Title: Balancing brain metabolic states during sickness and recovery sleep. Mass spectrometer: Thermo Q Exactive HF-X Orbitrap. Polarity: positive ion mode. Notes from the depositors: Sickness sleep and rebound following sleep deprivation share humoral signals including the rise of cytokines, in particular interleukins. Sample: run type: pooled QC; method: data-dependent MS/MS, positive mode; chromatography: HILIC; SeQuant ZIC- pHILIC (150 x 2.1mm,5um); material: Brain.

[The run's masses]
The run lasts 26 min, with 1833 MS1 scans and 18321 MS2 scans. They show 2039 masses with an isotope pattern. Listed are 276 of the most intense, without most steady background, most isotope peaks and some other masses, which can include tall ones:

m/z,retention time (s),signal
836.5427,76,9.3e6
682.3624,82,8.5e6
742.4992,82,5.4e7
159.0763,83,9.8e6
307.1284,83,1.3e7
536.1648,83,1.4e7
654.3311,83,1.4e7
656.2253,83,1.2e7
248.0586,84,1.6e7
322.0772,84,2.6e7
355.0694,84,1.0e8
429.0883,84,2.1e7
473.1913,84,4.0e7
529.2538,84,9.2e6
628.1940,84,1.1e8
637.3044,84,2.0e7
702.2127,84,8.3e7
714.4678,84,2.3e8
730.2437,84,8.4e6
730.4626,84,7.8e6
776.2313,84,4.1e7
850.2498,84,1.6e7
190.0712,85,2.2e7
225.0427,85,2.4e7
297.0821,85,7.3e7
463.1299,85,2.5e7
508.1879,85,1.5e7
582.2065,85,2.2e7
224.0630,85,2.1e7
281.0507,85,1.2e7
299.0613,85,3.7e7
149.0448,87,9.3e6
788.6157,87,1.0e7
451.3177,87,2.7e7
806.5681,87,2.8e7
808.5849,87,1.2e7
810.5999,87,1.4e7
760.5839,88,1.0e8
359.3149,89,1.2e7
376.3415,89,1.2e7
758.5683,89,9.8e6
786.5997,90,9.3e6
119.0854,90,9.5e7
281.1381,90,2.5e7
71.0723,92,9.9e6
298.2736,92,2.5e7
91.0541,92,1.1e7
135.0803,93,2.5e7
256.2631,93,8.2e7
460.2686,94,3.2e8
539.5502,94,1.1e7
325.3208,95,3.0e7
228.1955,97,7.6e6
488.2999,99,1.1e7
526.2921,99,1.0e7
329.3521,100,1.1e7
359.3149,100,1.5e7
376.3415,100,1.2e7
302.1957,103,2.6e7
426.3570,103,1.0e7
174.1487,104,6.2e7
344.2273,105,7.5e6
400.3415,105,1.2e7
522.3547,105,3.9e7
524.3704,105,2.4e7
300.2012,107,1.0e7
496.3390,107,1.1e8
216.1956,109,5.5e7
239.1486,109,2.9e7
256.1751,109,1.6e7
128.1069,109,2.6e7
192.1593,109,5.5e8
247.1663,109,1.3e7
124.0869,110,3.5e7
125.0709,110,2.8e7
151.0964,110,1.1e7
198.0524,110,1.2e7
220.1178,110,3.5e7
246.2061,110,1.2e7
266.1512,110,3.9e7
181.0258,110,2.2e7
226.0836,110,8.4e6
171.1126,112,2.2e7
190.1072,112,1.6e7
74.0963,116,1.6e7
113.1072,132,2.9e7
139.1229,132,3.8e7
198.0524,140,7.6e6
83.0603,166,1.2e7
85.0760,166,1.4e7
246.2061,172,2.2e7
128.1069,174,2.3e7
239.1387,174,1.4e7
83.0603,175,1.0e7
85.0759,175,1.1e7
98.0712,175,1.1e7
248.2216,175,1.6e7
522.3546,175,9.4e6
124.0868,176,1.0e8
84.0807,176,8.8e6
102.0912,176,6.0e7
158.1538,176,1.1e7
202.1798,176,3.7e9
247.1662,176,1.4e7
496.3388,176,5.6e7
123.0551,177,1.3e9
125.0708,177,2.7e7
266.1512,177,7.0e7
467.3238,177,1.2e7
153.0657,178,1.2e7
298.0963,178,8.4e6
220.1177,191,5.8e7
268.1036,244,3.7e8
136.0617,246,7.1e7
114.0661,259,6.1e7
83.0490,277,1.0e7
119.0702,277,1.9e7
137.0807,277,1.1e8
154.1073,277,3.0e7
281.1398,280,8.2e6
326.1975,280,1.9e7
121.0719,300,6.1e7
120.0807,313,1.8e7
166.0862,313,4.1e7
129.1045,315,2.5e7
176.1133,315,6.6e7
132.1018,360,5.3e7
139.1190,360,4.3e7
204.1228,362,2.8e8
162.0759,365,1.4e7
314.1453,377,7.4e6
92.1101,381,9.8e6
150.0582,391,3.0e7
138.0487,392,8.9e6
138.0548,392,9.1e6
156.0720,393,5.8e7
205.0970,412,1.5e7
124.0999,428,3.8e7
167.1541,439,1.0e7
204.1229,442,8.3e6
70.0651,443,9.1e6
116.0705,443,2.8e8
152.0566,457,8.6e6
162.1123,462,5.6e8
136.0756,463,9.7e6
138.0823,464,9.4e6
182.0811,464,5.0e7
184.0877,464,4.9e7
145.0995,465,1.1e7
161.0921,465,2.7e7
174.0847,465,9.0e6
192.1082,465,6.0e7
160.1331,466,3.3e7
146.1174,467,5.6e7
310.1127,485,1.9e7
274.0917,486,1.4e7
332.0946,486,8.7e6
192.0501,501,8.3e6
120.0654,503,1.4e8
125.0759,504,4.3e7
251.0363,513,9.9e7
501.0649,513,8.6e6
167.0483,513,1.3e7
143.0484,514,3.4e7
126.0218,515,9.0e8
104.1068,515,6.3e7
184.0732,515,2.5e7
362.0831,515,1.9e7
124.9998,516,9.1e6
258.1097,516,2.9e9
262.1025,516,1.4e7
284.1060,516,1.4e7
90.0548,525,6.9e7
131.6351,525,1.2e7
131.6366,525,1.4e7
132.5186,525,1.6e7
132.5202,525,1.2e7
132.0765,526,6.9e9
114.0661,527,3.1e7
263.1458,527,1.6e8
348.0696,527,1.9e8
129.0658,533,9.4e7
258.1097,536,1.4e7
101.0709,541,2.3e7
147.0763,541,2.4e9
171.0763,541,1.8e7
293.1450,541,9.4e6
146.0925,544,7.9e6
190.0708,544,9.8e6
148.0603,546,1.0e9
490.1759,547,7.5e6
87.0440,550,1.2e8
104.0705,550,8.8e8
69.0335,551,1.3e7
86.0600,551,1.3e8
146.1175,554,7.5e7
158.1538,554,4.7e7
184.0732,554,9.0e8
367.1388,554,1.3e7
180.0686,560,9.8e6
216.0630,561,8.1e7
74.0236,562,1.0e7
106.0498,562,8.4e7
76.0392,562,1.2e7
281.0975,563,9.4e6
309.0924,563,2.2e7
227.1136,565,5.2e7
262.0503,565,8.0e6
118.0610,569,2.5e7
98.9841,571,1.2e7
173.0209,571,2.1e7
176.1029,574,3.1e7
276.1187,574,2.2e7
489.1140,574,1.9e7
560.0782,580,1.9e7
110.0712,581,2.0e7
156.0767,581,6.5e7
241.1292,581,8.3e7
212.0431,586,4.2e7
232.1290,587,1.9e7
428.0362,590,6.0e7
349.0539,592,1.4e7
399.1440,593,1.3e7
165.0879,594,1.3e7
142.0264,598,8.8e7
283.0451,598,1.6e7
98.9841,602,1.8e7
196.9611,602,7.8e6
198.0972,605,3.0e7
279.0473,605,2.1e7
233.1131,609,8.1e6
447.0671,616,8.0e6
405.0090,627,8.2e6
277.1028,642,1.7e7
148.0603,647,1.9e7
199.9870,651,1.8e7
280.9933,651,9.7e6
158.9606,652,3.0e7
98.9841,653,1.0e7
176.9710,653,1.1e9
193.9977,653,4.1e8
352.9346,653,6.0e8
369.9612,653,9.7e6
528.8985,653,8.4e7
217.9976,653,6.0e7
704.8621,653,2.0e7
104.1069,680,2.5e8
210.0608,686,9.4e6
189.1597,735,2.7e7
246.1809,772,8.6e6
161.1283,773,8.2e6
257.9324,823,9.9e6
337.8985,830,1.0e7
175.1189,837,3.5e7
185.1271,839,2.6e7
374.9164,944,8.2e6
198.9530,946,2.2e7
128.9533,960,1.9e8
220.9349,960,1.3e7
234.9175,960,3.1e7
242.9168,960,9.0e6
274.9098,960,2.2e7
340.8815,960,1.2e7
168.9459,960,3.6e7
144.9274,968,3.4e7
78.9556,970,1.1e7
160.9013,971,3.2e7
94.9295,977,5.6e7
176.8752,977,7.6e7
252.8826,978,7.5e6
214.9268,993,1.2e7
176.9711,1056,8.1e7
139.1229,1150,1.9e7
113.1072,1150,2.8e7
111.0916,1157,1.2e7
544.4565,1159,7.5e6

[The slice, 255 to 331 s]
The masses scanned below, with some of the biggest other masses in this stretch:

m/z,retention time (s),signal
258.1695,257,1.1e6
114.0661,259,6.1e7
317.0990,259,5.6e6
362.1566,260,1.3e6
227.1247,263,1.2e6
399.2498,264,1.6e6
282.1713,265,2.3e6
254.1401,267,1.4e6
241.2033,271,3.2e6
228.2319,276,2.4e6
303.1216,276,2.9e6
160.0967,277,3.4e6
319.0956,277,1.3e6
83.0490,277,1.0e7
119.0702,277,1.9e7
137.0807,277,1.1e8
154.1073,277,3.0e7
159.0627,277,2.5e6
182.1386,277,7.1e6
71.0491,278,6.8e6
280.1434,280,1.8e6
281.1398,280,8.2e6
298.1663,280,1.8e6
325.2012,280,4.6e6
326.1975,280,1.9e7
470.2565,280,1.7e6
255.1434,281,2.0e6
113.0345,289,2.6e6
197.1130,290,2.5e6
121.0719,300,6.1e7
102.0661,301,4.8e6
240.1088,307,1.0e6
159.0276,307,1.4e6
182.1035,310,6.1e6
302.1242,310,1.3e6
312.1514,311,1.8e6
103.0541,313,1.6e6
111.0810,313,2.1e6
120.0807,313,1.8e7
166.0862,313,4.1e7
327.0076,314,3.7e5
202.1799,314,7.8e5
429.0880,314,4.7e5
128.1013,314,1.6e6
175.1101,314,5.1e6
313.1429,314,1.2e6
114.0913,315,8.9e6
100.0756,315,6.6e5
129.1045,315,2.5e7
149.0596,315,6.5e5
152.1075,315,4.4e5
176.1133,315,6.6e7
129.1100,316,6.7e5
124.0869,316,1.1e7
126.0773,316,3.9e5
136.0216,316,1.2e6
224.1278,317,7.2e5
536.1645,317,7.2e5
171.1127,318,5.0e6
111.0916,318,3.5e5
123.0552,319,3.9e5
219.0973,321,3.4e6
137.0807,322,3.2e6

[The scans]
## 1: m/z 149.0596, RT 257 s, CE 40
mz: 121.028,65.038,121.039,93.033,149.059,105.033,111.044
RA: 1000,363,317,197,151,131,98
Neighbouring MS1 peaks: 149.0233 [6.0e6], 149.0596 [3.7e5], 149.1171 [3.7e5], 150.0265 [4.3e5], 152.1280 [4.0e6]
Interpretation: Composition C9H9O2+; not identified further.
Annotated peaks: 149.059 = precursor; 121.028 = C7H5O2+ (C2H4 lost); 111.044 = C6H7O2+ (C3H2 lost); 105.033 = C7H5O+ (C2H4O lost); 93.033 = C6H5O+ (C3H4O lost); 65.038 = C5H5+ (C4H4O2 lost)
Candidates for C9H10O3 [M+H-H2O]+, with the chance of each: 20% Ethyl salicylate, CCOC(=O)c1ccccc1O; 3% 2-Ethoxybenzoic acid, CCOc1ccccc1C(=O)O; 77% something else

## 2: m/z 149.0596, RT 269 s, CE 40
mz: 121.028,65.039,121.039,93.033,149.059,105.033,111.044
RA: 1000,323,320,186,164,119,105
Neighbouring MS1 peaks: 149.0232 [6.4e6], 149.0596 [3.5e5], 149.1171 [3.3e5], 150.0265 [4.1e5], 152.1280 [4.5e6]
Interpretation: Composition C9H9O2+; not identified further.
Annotated peaks: 149.059 = precursor; 121.028 = C7H5O2+ (C2H4 lost); 111.044 = C6H7O2+ (C3H2 lost); 105.033 = C7H5O+ (C2H4O lost); 93.033 = C6H5O+ (C3H4O lost); 65.039 = C5H5+ (C4H4O2 lost)
Candidates for C9H10O3 [M+H-H2O]+, with the chance of each: 20% Ethyl salicylate, CCOC(=O)c1ccccc1O; 3% 2-Ethoxybenzoic acid, CCOc1ccccc1C(=O)O; 77% something else

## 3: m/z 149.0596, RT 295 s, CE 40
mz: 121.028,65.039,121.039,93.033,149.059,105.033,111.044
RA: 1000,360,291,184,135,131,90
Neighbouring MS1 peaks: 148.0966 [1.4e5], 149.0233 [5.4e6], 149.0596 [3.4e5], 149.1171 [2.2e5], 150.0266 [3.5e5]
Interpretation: Composition C9H9O2+; not identified further.
Annotated peaks: 149.059 = precursor; 121.028 = C7H5O2+ (C2H4 lost); 111.044 = C6H7O2+ (C3H2 lost); 105.033 = C7H5O+ (C2H4O lost); 93.033 = C6H5O+ (C3H4O lost); 65.039 = C5H5+ (C4H4O2 lost)
Candidates for C9H10O3 [M+H-H2O]+, with the chance of each: 20% Ethyl salicylate, CCOC(=O)c1ccccc1O; 3% 2-Ethoxybenzoic acid, CCOc1ccccc1C(=O)O; 77% something else

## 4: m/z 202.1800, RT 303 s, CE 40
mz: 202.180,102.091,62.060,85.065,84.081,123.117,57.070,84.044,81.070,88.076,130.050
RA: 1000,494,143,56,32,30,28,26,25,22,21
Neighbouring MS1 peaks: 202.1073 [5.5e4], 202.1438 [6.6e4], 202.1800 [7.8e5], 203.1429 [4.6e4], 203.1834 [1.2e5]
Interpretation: C11H23NO2, seen as [M+H]+. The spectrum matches 4-Hydroxy-1-(2-hydroxyethyl)-2,2,6,6-tetramethylpiperidine, CC1(C)CC(O)CC(C)(C)N1CCO (MSI level 2).
Annotated peaks: 202.180 = precursor; 123.117 = C9H15+; 102.091 = C5H12NO+; 88.076 = C4H10NO+; 85.065 = C5H9O+; 84.081 = C5H10N+ tetrahydropyridinium (piperidine type); 81.070 = C6H9+; 62.060 = C2H8NO+

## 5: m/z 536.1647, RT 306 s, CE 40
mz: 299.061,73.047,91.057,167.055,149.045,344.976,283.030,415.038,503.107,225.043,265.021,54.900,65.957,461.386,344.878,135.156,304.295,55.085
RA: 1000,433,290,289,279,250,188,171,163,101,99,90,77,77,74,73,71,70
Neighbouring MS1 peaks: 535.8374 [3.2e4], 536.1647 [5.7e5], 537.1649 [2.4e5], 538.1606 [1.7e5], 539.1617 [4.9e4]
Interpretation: Likely siloxane background ion.

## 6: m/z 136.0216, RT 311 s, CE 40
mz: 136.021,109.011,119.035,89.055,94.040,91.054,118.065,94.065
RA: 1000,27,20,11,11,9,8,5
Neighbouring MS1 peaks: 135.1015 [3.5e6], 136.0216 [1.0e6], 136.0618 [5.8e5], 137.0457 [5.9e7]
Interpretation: Tentative composition C7H6NS+. A better scan would help confirm this.

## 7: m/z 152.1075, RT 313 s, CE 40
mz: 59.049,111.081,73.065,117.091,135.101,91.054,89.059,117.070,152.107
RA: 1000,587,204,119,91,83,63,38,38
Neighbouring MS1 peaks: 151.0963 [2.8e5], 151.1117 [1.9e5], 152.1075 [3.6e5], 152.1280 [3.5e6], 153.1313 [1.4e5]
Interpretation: Low-mass fragments fit 91.054 C7H7+, 73.065 C4H9O+, 59.049 C3H7O+. No formula scored well. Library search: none. The spectrum may be mixed.

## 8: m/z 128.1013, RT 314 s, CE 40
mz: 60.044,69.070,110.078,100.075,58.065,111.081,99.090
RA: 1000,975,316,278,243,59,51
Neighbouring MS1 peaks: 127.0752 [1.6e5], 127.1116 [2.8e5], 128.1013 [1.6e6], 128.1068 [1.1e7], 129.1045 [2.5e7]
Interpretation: No formula scored well. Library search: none. The spectrum may be mixed.

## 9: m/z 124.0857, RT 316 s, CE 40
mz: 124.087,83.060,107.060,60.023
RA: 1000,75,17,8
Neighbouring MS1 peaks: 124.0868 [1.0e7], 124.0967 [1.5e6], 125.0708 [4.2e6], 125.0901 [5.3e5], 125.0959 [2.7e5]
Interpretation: Tentative composition C6H10N3+.
Annotated peaks: 124.087 = precursor; 107.060 = C6H7N2+ (NH3 lost); 83.060 = C4H7N2+ (C2H3N lost)

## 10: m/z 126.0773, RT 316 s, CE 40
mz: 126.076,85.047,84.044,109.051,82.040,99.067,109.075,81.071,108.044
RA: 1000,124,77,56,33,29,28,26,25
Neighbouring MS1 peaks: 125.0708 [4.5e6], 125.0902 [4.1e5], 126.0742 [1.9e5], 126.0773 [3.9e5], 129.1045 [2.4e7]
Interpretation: Composition C4H8N5+; not identified further.

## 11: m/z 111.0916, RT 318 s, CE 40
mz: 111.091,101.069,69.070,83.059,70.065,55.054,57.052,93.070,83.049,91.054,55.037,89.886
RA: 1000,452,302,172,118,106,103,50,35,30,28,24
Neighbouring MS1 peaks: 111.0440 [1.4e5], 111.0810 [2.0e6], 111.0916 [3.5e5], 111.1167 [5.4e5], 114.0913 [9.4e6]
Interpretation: Composition C6H11N2+; not identified further. Possibly formed in the source. The spectrum may be mixed.

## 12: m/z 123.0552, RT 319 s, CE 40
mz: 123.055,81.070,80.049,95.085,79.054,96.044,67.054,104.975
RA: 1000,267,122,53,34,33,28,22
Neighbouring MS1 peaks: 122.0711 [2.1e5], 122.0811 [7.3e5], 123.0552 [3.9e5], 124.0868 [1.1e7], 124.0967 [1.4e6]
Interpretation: Composition C6H7N2O+; not identified further.

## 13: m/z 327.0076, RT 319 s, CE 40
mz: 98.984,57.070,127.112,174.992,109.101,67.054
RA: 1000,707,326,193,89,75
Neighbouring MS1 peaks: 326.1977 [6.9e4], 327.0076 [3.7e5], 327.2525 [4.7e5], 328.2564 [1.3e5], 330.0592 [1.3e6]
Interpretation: Tentative composition C9H19Cl3O4P+. The spectrum may be mixed.
Annotated peaks: 127.112 = C8H15O+; 109.101 = C8H13+; 67.054 = C5H7+; 57.070 = C4H9+

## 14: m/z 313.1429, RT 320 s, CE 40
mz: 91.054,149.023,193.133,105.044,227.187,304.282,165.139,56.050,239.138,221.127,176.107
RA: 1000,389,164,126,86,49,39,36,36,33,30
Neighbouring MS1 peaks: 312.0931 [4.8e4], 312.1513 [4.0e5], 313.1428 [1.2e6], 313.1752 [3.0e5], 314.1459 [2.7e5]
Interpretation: Low-mass fragments fit 105.044 C6H5N2+, 91.054 C7H7+. No formula scored well. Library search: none.

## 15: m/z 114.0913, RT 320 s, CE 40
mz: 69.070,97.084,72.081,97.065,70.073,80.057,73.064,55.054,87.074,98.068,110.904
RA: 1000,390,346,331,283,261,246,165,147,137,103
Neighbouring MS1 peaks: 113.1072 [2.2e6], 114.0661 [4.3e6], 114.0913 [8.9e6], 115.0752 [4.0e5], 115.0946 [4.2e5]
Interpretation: Likely formula C6H11NO ([M+H]+, ion C6H12NO+).
Annotated peaks: 97.065 = C6H9O+ (NH3 lost); 73.064 = C4H9O+ (C2H3N lost); 72.081 = C4H10N+ (C2H2O lost); 69.070 = C5H9+ (CH3NO lost); 55.054 = C4H7+ (C2H5NO lost)

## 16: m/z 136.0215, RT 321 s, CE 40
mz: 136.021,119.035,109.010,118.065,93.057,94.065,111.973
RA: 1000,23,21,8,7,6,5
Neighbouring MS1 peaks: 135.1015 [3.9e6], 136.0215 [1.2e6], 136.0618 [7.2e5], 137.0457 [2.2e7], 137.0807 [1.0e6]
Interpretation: Tentative composition C7H6NS+.

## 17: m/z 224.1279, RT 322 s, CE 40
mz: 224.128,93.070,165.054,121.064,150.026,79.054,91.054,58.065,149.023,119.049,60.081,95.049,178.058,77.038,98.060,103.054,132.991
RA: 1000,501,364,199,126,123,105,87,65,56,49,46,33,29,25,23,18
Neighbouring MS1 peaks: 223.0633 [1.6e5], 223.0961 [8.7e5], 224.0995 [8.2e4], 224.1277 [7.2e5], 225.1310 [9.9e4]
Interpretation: Composition C12H18NO3+; not identified further.
Annotated peaks: 224.128 = precursor; 165.054 = C9H9O3+ (C3H9N lost); 121.064 = C8H9O+; 119.049 = C8H7O+; 103.054 = C8H7+; 98.060 = C5H8NO+; 95.049 = C6H7O+; 93.070 = C7H9+; 91.054 = C7H7+; 79.054 = C6H7+; 77.038 = C6H5+; 60.081 = C3H10N+; 58.065 = C3H8N+
Candidates for C12H18NO3 [M]+, with the chance of each: 10% tyrosine betaine, C[N+](C)(C)C(Cc1ccc(O)cc1)C(=O)O; 5% C[N+](C)(C)CC(OC(=O)O)c1ccccc1 (in silico); 85% something else

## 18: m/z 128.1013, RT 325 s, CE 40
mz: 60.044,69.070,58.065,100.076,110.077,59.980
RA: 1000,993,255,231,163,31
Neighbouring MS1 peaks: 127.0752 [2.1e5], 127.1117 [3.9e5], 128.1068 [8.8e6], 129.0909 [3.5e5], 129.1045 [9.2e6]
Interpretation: No formula scored well. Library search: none. The spectrum may be mixed.

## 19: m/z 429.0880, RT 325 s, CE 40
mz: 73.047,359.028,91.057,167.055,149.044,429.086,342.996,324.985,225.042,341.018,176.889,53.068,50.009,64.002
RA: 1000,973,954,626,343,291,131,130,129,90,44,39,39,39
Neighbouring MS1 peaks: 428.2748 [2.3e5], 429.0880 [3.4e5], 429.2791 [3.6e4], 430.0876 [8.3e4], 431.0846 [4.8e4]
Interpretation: Likely siloxane background ion.

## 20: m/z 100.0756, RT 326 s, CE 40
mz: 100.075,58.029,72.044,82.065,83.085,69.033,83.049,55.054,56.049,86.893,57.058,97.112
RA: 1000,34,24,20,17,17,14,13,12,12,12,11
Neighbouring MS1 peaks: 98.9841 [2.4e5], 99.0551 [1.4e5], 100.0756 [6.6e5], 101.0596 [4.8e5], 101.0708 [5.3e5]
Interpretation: Composition C5H10NO+; not identified further.
Annotated peaks: 100.075 = precursor; 83.049 = C5H7O+ (NH3 lost); 82.065 = C5H8N+ (H2O lost); 72.044 = C3H6NO+ (C2H4 lost); 69.033 = C4H5O+ (CH5N lost); 58.029 = C2H4NO+ (C3H6 lost); 56.049 = C3H6N+ (C2H4O lost); 55.054 = C4H7+ (CH3NO lost)

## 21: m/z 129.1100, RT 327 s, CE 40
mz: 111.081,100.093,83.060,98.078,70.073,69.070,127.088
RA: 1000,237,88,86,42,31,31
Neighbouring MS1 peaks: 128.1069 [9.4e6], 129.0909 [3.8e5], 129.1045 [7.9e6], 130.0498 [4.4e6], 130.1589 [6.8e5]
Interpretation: Tentative composition C7H14NO+. The selected precursor is its M+1 isotope peak. The spectrum may be mixed.

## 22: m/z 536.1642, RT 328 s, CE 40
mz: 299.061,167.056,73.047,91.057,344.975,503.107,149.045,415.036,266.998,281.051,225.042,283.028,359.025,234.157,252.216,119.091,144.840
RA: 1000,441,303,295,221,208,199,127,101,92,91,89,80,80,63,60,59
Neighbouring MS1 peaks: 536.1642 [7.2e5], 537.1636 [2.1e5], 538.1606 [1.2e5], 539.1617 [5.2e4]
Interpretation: Likely siloxane background ion.

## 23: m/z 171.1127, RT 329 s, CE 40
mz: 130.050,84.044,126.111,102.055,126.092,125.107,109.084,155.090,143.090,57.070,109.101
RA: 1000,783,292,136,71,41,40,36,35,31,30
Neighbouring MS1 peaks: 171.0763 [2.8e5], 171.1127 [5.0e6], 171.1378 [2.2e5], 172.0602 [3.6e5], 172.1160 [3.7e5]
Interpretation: Composition C8H15N2O2+; not identified further. Some main peaks are unassigned, so the spectrum may be mixed.

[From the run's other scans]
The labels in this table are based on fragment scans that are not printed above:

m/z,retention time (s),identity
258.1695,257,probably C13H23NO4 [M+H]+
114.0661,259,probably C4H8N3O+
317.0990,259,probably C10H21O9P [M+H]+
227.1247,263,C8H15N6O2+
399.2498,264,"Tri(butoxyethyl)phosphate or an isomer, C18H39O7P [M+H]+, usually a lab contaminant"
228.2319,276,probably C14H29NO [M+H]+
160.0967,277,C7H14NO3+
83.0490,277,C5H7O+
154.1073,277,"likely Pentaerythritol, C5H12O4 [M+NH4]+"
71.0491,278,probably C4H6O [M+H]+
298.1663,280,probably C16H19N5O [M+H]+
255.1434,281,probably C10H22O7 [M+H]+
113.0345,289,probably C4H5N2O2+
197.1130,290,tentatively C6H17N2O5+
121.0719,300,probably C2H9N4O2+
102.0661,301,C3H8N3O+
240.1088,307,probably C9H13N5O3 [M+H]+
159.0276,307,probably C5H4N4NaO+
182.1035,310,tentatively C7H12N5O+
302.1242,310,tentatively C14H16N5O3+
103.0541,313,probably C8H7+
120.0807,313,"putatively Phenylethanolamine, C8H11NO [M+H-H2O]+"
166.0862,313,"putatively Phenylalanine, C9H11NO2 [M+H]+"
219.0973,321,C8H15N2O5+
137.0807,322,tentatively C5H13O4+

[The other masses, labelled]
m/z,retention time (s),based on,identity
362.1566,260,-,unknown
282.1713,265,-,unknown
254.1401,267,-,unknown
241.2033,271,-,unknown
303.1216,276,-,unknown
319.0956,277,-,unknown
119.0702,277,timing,probably [M+H-H2O]+ of the molecule that gives 154.1073 (likely Pentaerythritol)
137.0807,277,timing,probably [M+H]+ of the molecule that gives 154.1073 (likely Pentaerythritol)
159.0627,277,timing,probably [M+Na]+ of the molecule that gives 154.1073 (likely Pentaerythritol)
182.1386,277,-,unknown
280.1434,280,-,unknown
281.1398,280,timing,probably [M+H-NH3]+ of the molecule that gives 298.1663 (C16H19N5O)
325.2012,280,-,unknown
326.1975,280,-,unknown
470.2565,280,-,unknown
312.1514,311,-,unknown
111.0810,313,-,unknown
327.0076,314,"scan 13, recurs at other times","tentatively C9H19Cl3O4P+ (the spectrum may be mixed) (perhaps background, or a peak's tail)"
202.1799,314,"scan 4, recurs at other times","putatively 4-Hydroxy-1-(2-hydroxyethyl)-2,2,6,6-tetramethylpiperidine, C11H23NO2 [M+H]+, usually a lab contaminant (perhaps background, or a peak's tail)"
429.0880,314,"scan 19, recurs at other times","probably a siloxane background ion (perhaps background, or a peak's tail)"
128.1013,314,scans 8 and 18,unknown
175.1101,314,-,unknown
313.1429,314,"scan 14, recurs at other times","unknown (perhaps background, or a peak's tail)"
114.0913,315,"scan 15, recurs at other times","probably C6H11NO [M+H]+ (perhaps background, or a peak's tail)"
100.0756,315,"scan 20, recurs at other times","C5H10NO+ (perhaps background, or a peak's tail)"
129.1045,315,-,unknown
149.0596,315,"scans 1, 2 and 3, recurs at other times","C9H9O2+ (perhaps background, or a peak's tail)"
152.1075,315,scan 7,unknown
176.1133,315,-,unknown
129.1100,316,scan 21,perhaps an isotope peak of C7H14NO+
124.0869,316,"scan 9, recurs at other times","tentatively C6H10N3+ (perhaps background, or a peak's tail)"
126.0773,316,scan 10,probably C4H8N5+
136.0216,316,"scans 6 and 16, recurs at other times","tentatively C7H6NS+ (perhaps background, or a peak's tail)"
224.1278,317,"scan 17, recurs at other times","C12H18NO3+ (perhaps background, or a peak's tail)"
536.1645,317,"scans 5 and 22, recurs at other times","probably a siloxane background ion (perhaps background, or a peak's tail)"
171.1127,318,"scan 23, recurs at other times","probably C8H15N2O2+ (the spectrum may be mixed) (perhaps background, or a peak's tail)"
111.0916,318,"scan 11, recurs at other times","probably C6H11N2+ (the spectrum may be mixed) (perhaps background, or a peak's tail)"
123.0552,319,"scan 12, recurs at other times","probably C6H7N2O+ (perhaps background, or a peak's tail)"

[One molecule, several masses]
- At 277 s, 4 masses probably come from one molecule, likely Pentaerythritol (C5H12O4): 154.1073 [M+NH4]+, 137.0807 [M+H]+, 159.0627 [M+Na]+ and 119.0702 [M+H-H2O]+.
- At 280 s, 2 masses probably come from one molecule, C16H19N5O: 298.1663 [M+H]+ and 281.1398 [M+H-NH3]+.